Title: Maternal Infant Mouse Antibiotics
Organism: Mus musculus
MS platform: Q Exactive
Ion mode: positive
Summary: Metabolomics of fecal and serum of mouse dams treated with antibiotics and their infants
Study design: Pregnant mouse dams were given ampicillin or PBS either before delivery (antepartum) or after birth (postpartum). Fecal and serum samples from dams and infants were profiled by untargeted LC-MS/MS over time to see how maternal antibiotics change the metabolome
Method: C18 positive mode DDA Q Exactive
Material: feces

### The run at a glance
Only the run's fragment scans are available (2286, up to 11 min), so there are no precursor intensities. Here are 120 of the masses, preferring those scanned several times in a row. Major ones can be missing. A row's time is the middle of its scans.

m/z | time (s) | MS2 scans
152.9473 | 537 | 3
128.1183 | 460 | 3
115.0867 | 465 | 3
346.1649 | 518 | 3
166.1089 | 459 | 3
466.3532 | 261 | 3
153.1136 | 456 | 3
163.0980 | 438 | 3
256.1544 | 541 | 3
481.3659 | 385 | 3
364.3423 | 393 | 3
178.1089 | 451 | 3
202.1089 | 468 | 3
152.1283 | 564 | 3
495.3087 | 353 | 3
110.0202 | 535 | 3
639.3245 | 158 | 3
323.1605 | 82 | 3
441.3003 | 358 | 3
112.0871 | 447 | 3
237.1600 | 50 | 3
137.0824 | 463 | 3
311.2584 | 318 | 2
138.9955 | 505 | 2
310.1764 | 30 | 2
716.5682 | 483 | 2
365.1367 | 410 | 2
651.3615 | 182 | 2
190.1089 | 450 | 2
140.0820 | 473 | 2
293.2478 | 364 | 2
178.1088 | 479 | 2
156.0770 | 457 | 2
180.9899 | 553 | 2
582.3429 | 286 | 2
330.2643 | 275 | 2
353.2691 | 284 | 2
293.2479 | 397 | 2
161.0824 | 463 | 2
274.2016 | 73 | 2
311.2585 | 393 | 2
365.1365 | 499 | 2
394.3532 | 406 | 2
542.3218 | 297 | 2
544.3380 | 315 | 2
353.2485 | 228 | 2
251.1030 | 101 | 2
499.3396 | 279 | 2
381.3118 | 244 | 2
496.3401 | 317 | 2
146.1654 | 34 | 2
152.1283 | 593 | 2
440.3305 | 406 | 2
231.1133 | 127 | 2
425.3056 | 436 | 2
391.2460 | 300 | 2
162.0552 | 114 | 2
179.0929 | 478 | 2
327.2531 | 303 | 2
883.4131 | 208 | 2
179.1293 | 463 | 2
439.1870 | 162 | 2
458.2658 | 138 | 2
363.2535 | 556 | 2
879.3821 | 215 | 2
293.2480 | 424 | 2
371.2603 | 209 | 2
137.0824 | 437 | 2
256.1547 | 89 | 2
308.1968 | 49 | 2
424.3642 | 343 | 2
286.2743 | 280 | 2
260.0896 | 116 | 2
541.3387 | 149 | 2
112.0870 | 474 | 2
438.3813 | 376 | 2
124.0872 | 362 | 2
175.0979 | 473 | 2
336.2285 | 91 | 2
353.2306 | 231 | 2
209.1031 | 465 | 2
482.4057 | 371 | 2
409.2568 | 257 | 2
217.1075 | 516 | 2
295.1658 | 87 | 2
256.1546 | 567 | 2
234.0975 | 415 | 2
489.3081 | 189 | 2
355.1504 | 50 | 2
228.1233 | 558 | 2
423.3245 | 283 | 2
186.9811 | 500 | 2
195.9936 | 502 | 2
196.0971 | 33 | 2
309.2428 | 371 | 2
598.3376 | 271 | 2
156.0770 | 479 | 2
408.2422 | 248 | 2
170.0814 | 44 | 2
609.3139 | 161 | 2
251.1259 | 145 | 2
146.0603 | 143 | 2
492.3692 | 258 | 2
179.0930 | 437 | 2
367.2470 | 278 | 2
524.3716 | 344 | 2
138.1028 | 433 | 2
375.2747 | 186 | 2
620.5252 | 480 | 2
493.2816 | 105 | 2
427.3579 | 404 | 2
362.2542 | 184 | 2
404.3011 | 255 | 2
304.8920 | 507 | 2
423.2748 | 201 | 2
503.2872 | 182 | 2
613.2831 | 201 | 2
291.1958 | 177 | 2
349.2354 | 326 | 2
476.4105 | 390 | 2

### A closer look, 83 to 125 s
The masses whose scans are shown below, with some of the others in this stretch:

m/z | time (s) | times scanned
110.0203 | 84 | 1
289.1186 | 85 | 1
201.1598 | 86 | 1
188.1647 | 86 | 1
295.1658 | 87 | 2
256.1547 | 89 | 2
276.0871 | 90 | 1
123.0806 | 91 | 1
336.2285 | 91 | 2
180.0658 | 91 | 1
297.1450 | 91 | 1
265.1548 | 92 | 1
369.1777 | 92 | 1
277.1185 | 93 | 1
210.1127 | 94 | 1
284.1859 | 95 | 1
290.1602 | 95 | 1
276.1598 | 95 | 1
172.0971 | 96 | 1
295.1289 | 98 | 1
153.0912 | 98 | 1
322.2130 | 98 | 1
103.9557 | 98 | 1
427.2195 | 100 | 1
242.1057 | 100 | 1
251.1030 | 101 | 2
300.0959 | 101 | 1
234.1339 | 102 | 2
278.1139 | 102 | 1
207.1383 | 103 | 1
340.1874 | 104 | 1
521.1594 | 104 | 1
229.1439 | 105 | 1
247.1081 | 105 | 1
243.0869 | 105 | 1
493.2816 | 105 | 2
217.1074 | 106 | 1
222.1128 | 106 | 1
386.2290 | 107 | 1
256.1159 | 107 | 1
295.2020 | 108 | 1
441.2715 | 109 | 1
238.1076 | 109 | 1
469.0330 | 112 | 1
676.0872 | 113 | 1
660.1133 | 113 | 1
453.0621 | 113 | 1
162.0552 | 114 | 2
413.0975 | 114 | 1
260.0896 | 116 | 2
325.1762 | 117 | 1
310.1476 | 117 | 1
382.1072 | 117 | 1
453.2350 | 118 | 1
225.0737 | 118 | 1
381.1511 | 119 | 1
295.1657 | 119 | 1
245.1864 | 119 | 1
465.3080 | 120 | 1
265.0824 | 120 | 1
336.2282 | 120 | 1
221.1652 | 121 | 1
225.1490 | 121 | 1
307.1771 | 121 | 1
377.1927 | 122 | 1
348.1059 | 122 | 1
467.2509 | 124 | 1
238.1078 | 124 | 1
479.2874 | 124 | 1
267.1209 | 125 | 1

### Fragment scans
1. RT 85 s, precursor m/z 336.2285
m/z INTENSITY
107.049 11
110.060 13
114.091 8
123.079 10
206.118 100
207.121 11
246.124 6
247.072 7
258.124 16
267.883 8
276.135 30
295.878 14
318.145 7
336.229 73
Likely formula C18H29N3O3 ([M+H]+, ion C18H30N3O3+). A better scan would help confirm this.

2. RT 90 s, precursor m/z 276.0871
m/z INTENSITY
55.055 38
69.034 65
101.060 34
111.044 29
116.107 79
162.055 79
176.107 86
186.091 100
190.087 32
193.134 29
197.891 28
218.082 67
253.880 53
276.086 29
Losses from the precursor: C3H2O3 to 190.087. Fragments: 218.082 C12H12NO3+, 186.091 C12H12NO+, 176.107 C11H14NO+, 162.055 C9H8NO2+. Best ion formula, uncertain: C14H14NO5+.

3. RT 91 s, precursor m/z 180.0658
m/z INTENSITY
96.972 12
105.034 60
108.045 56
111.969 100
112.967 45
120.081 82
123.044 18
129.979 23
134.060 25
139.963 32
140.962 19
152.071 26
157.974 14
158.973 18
Losses from the precursor: CO to 152.071, CH2O2 to 134.060, C2H5NO2 to 105.034. Fragment formulas: 108.045 C6H6NO+, 105.034 C7H5O+. Composition C9H10NO3+; not identified further.
Ranked candidates: 2-[2-formyl-5-(hydroxymethyl)pyrrol-1-yl]propanoic acid, CC(C(=O)O)n1c(C=O)ccc1CO as [M+H-H2O]+ (in silico) (9%); CC1C(=O)OCc2ccc(C=O)n21 as [M+H]+ (8%); not listed (83%)

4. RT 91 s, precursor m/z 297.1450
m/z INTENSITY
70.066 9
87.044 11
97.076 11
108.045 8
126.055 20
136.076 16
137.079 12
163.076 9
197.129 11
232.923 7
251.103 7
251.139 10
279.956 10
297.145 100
Losses from the precursor: CH2O2 to 251.139, C2H6O to 251.103. Likely formula C14H20N2O5 ([M+H]+, ion C14H21N2O5+). A better scan would help confirm this.

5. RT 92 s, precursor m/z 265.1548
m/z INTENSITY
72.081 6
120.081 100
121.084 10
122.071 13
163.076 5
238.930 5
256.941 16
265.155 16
Peaks explained: 163.076 C10H11O2+, 120.081 C8H10N+, 72.081 C4H10N+. [M+H]+ of C14H20N2O3; probably Phenylalanylvaline, CC(C)C(NC(=O)C(N)Cc1ccccc1)C(=O)O or a near isomer.

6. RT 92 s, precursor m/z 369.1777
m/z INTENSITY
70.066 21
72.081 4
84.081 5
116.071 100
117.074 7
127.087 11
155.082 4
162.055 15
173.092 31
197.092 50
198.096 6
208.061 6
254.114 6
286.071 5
Best ion formula, uncertain: C16H25N4O6+.

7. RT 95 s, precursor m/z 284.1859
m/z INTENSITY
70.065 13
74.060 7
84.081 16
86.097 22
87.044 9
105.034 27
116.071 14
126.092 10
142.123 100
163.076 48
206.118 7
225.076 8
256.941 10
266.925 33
Best ion formula, uncertain: C15H26NO4+.

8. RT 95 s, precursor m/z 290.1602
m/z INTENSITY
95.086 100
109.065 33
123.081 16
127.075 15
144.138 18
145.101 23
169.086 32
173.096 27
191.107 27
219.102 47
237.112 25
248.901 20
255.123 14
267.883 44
Losses from the precursor: H2O + NH3 to 255.123. Assigned ions: 219.102 C13H15O3+, 109.065 C7H9O+, 95.086 C7H11+. Likely formula C13H20O6 ([M+NH4]+, ion C13H24NO6+).

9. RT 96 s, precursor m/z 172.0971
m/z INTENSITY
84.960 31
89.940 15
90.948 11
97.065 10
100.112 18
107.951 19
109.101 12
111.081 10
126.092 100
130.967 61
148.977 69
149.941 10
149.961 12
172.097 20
Losses from the precursor: CH2O2 to 126.092. Composition C8H14NO3+; not identified further.

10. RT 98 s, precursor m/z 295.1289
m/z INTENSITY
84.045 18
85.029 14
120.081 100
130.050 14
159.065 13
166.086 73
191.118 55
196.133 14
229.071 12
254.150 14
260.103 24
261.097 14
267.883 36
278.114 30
Losses from the precursor: C5H7NO3 to 166.086. [M+H]+ of C14H18N2O5; best candidate, uncertain: Glutamylphenylalanine, NC(CCC(=O)NC(Cc1ccccc1)C(=O)O)C(=O)O. Likely class: Carboxylic acids and derivatives.
Ranked candidates for C14H18N2O5 [M+H]+: Glutamylphenylalanine, NC(CCC(=O)NC(Cc1ccccc1)C(=O)O)C(=O)O (56%); not listed (44%)

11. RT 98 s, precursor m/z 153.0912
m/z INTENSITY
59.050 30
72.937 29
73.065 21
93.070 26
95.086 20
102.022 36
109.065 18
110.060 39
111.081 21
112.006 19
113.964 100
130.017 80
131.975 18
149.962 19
Losses from the precursor: C2H2O to 111.081, C2H4O2 to 93.070. Likely formula C9H12O2 ([M+H]+, ion C9H13O2+). Some main peaks are unassigned, so the spectrum may be mixed.

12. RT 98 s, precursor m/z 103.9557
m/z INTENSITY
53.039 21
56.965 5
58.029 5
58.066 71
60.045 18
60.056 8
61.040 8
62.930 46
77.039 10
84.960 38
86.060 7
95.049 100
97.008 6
Not annotated.

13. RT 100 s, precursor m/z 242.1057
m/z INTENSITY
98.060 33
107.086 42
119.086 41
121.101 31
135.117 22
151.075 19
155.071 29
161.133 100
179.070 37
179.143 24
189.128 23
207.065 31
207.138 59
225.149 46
By mass alone: 135.117 C10H15+, 119.086 C9H11+, 107.086 C8H11+, 98.060 C5H8NO+.

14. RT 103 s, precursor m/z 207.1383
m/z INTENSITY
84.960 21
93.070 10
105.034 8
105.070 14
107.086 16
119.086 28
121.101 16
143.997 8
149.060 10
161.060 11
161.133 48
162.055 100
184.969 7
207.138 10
Losses from the precursor: CH2O2 to 161.133. Likely formula C13H18O2 ([M+H]+, ion C13H19O2+).

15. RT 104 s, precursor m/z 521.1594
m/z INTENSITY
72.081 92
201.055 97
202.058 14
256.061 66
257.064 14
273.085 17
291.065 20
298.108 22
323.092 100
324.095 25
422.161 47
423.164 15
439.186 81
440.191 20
By mass alone: 72.081 C4H10N+. Tentative formulas, best first: C24H29N2O9S+, score 0.46.

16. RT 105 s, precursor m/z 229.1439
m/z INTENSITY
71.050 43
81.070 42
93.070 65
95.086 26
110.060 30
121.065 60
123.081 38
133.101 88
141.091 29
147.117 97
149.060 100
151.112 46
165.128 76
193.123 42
Losses from the precursor: 2 H2O to 193.123, CH2O2 + H2O to 165.128. By mass alone: 165.128 C11H17O+, 151.112 C10H15O+, 93.070 C7H9+, 81.070 C6H9+, 71.050 C4H7O+.

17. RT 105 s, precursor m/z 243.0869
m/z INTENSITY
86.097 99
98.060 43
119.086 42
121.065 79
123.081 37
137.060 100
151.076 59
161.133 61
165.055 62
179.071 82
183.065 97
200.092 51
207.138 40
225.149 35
Losses from the precursor: C2H4O2 to 183.065, CH2O2 + H2O to 179.071. By mass alone: 151.076 C9H11O2+, 137.060 C8H9O2+, 123.081 C8H11O+, 121.065 C8H9O+, 98.060 C5H8NO+.

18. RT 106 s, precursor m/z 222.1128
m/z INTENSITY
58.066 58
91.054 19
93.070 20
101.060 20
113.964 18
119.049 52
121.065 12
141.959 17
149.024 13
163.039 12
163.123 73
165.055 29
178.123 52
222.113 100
Losses from the precursor: CO2 to 178.123, C3H9N to 163.039, C5H7NO3 to 93.070. Composition C12H16NO3+; not identified further.

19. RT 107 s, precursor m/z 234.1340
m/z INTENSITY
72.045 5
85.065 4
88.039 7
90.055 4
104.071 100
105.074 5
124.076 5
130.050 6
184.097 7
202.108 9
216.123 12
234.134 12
Losses from the precursor: H2O to 216.123. [M+H]+ of C10H19NO5; best candidate, uncertain: Methyl pantothenate, COC(=O)CCNC(=O)C(O)C(C)(C)CO. Likely class: Carboxylic acids and derivatives.
Ranked candidates for C10H19NO5 [M+H]+: Methyl pantothenate, COC(=O)CCNC(=O)C(O)C(C)(C)CO (65%); not listed (35%)

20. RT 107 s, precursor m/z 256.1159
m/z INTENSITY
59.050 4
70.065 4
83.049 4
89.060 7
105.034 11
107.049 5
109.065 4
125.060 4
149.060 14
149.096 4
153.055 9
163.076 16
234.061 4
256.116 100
[M+Na]+ of C10H19NO5; best candidate, uncertain: Methyl pantothenate, COC(=O)CCNC(=O)C(O)C(C)(C)CO. Likely class: Carboxylic acids and derivatives. Another ion of the same compound would help confirm this.

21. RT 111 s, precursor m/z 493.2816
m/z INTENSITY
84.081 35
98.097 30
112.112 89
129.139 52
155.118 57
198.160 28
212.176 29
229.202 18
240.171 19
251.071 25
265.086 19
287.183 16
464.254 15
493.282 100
Tentatively O=C1CC2NCCCNCCCCN(CCCN1)C(=O)C1c3c(cccc32)OC1c1ccc(O)cc1 or a related isomer (C28H36N4O4, [M+H]+).

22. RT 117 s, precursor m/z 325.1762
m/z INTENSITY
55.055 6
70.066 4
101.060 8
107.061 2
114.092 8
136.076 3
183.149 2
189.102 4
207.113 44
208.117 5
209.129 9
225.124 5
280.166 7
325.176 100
Best ion formula, uncertain: C16H25N2O5+. This spectrum alone may not be enough to confirm it.

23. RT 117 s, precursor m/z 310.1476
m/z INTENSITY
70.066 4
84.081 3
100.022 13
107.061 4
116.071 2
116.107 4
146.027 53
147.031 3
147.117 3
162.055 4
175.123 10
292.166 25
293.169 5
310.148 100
By mass alone: 147.117 C11H15+, 116.107 C6H14NO+, 107.061 C6H7N2+, 84.081 C5H10N+, 70.066 C4H8N+.

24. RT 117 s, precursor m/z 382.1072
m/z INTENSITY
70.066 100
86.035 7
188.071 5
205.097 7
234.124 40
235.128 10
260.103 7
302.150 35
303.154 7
Losses from the precursor: SO3 to 302.150. Likely formula C16H19N3O6S ([M+H]+, ion C16H20N3O6S+). Likely class: Carboxylic acids and derivatives.
Ranked candidates for C16H19N3O6S [M+H]+: O=C(O)C(Cc1cn(S(=O)(=O)O)c2ccccc12)NC(=O)C1CCCN1 (in silico) (13%); not listed (87%)

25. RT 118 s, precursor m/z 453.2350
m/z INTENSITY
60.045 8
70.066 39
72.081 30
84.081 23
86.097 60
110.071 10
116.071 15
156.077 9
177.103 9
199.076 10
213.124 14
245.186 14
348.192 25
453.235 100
Fragment formulas: 348.192 C18H26N3O4+, 116.071 C5H10NO2+, 86.097 C5H12N+, 84.081 C5H10N+, 72.081 C4H10N+, 70.066 C4H8N+. Best ion formula, uncertain: C21H33N4O7+.

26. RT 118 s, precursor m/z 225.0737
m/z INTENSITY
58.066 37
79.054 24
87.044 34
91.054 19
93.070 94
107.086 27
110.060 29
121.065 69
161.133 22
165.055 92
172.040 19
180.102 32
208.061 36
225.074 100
Likely formula C9H14O5 ([M+Na]+, ion C9H14NaO5+). Another ion of the same compound would help confirm this.

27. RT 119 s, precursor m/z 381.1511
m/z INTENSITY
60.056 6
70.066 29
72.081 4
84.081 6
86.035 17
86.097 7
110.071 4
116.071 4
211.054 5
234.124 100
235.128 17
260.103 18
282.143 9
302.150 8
By mass alone: 86.097 C5H12N+, 84.081 C5H10N+, 70.066 C4H8N+. Possible markers: 70.066 (proline immonium).

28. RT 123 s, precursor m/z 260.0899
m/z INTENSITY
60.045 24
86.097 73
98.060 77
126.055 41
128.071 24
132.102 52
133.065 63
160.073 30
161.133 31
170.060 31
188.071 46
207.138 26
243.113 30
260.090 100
Best ion formula, uncertain: C12H15NNaO4+. Another ion of the same compound would help confirm this.

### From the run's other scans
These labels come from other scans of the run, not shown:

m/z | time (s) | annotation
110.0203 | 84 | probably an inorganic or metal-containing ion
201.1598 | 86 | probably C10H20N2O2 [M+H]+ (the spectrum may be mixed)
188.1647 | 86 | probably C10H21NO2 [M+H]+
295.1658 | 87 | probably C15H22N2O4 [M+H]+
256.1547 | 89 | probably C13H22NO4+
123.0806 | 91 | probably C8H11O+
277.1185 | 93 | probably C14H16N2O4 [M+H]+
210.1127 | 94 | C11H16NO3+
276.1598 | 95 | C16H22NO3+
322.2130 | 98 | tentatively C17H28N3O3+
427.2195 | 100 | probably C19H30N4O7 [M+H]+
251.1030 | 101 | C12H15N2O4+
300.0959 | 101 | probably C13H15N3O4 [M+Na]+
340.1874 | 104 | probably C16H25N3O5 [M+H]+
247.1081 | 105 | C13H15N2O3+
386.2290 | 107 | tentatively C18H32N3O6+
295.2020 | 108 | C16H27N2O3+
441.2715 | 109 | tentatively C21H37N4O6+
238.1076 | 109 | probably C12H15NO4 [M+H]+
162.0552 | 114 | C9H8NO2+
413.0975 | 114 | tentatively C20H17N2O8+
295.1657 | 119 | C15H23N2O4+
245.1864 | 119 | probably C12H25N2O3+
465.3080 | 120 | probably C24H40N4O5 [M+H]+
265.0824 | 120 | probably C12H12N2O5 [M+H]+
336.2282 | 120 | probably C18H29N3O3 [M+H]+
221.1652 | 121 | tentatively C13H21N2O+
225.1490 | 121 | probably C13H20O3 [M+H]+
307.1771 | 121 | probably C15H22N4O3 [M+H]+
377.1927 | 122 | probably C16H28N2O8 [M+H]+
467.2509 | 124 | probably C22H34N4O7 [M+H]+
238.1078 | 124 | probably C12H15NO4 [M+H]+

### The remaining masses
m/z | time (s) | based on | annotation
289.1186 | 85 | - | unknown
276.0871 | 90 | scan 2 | tentatively C14H14NO5+
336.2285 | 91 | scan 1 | probably C18H29N3O3 [M+H]+
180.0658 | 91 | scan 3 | C9H10NO3+
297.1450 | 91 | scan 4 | probably C14H20N2O5 [M+H]+
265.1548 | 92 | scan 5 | likely Phenylalanylvaline or an isomer, C14H20N2O3 [M+H]+
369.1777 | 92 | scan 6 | tentatively C16H25N4O6+
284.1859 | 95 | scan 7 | tentatively C15H26NO4+
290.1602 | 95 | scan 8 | probably C13H20O6 [M+NH4]+
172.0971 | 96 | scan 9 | probably C8H14NO3+
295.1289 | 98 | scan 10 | tentatively Glutamylphenylalanine, C14H18N2O5 [M+H]+
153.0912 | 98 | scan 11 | probably C9H12O2 [M+H]+ (the spectrum may be mixed)
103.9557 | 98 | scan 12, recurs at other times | unknown (perhaps background, or a peak's tail)
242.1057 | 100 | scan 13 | unknown
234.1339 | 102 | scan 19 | tentatively Methyl pantothenate, C10H19NO5 [M+H]+
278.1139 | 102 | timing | probably [M+H]+ of the molecule that gives 300.0959 (C13H15N3O4)
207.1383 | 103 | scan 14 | probably C13H18O2 [M+H]+
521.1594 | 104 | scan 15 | unknown
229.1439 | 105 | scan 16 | unknown
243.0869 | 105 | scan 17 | unknown
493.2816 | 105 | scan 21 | tentatively O=C1CC2NCCCNCCCCN(CCCN1)C(=O)C1c3c(cccc32)OC1c1ccc(O)cc1 or an isomer, C28H36N4O4 [M+H]+
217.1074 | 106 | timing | probably [M+H-NH3]+ of the molecule that gives 234.1339 (tentatively Methyl pantothenate)
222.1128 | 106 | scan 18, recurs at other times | C12H16NO3+ (perhaps background, or a peak's tail)
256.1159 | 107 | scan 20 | tentatively Methyl pantothenate, C10H19NO5 [M+Na]+
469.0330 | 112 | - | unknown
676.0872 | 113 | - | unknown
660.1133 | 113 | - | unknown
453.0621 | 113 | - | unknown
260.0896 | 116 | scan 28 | tentatively C12H15NNaO4+
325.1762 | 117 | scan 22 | tentatively C16H25N2O5+
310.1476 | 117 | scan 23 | unknown
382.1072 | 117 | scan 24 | probably C16H19N3O6S [M+H]+
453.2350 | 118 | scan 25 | tentatively C21H33N4O7+
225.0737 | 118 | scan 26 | probably C9H14O5 [M+Na]+
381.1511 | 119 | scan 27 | unknown
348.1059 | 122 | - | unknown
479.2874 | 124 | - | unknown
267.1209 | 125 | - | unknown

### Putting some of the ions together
- At 101 s, 2 masses probably come from one molecule, C13H15N3O4: 300.0959 [M+Na]+ and 278.1139 [M+H]+.
- At 102 s, 2 masses probably come from one molecule, tentatively Methyl pantothenate (C10H19NO5): 234.1339 [M+H]+ and 217.1074 [M+H-NH3]+.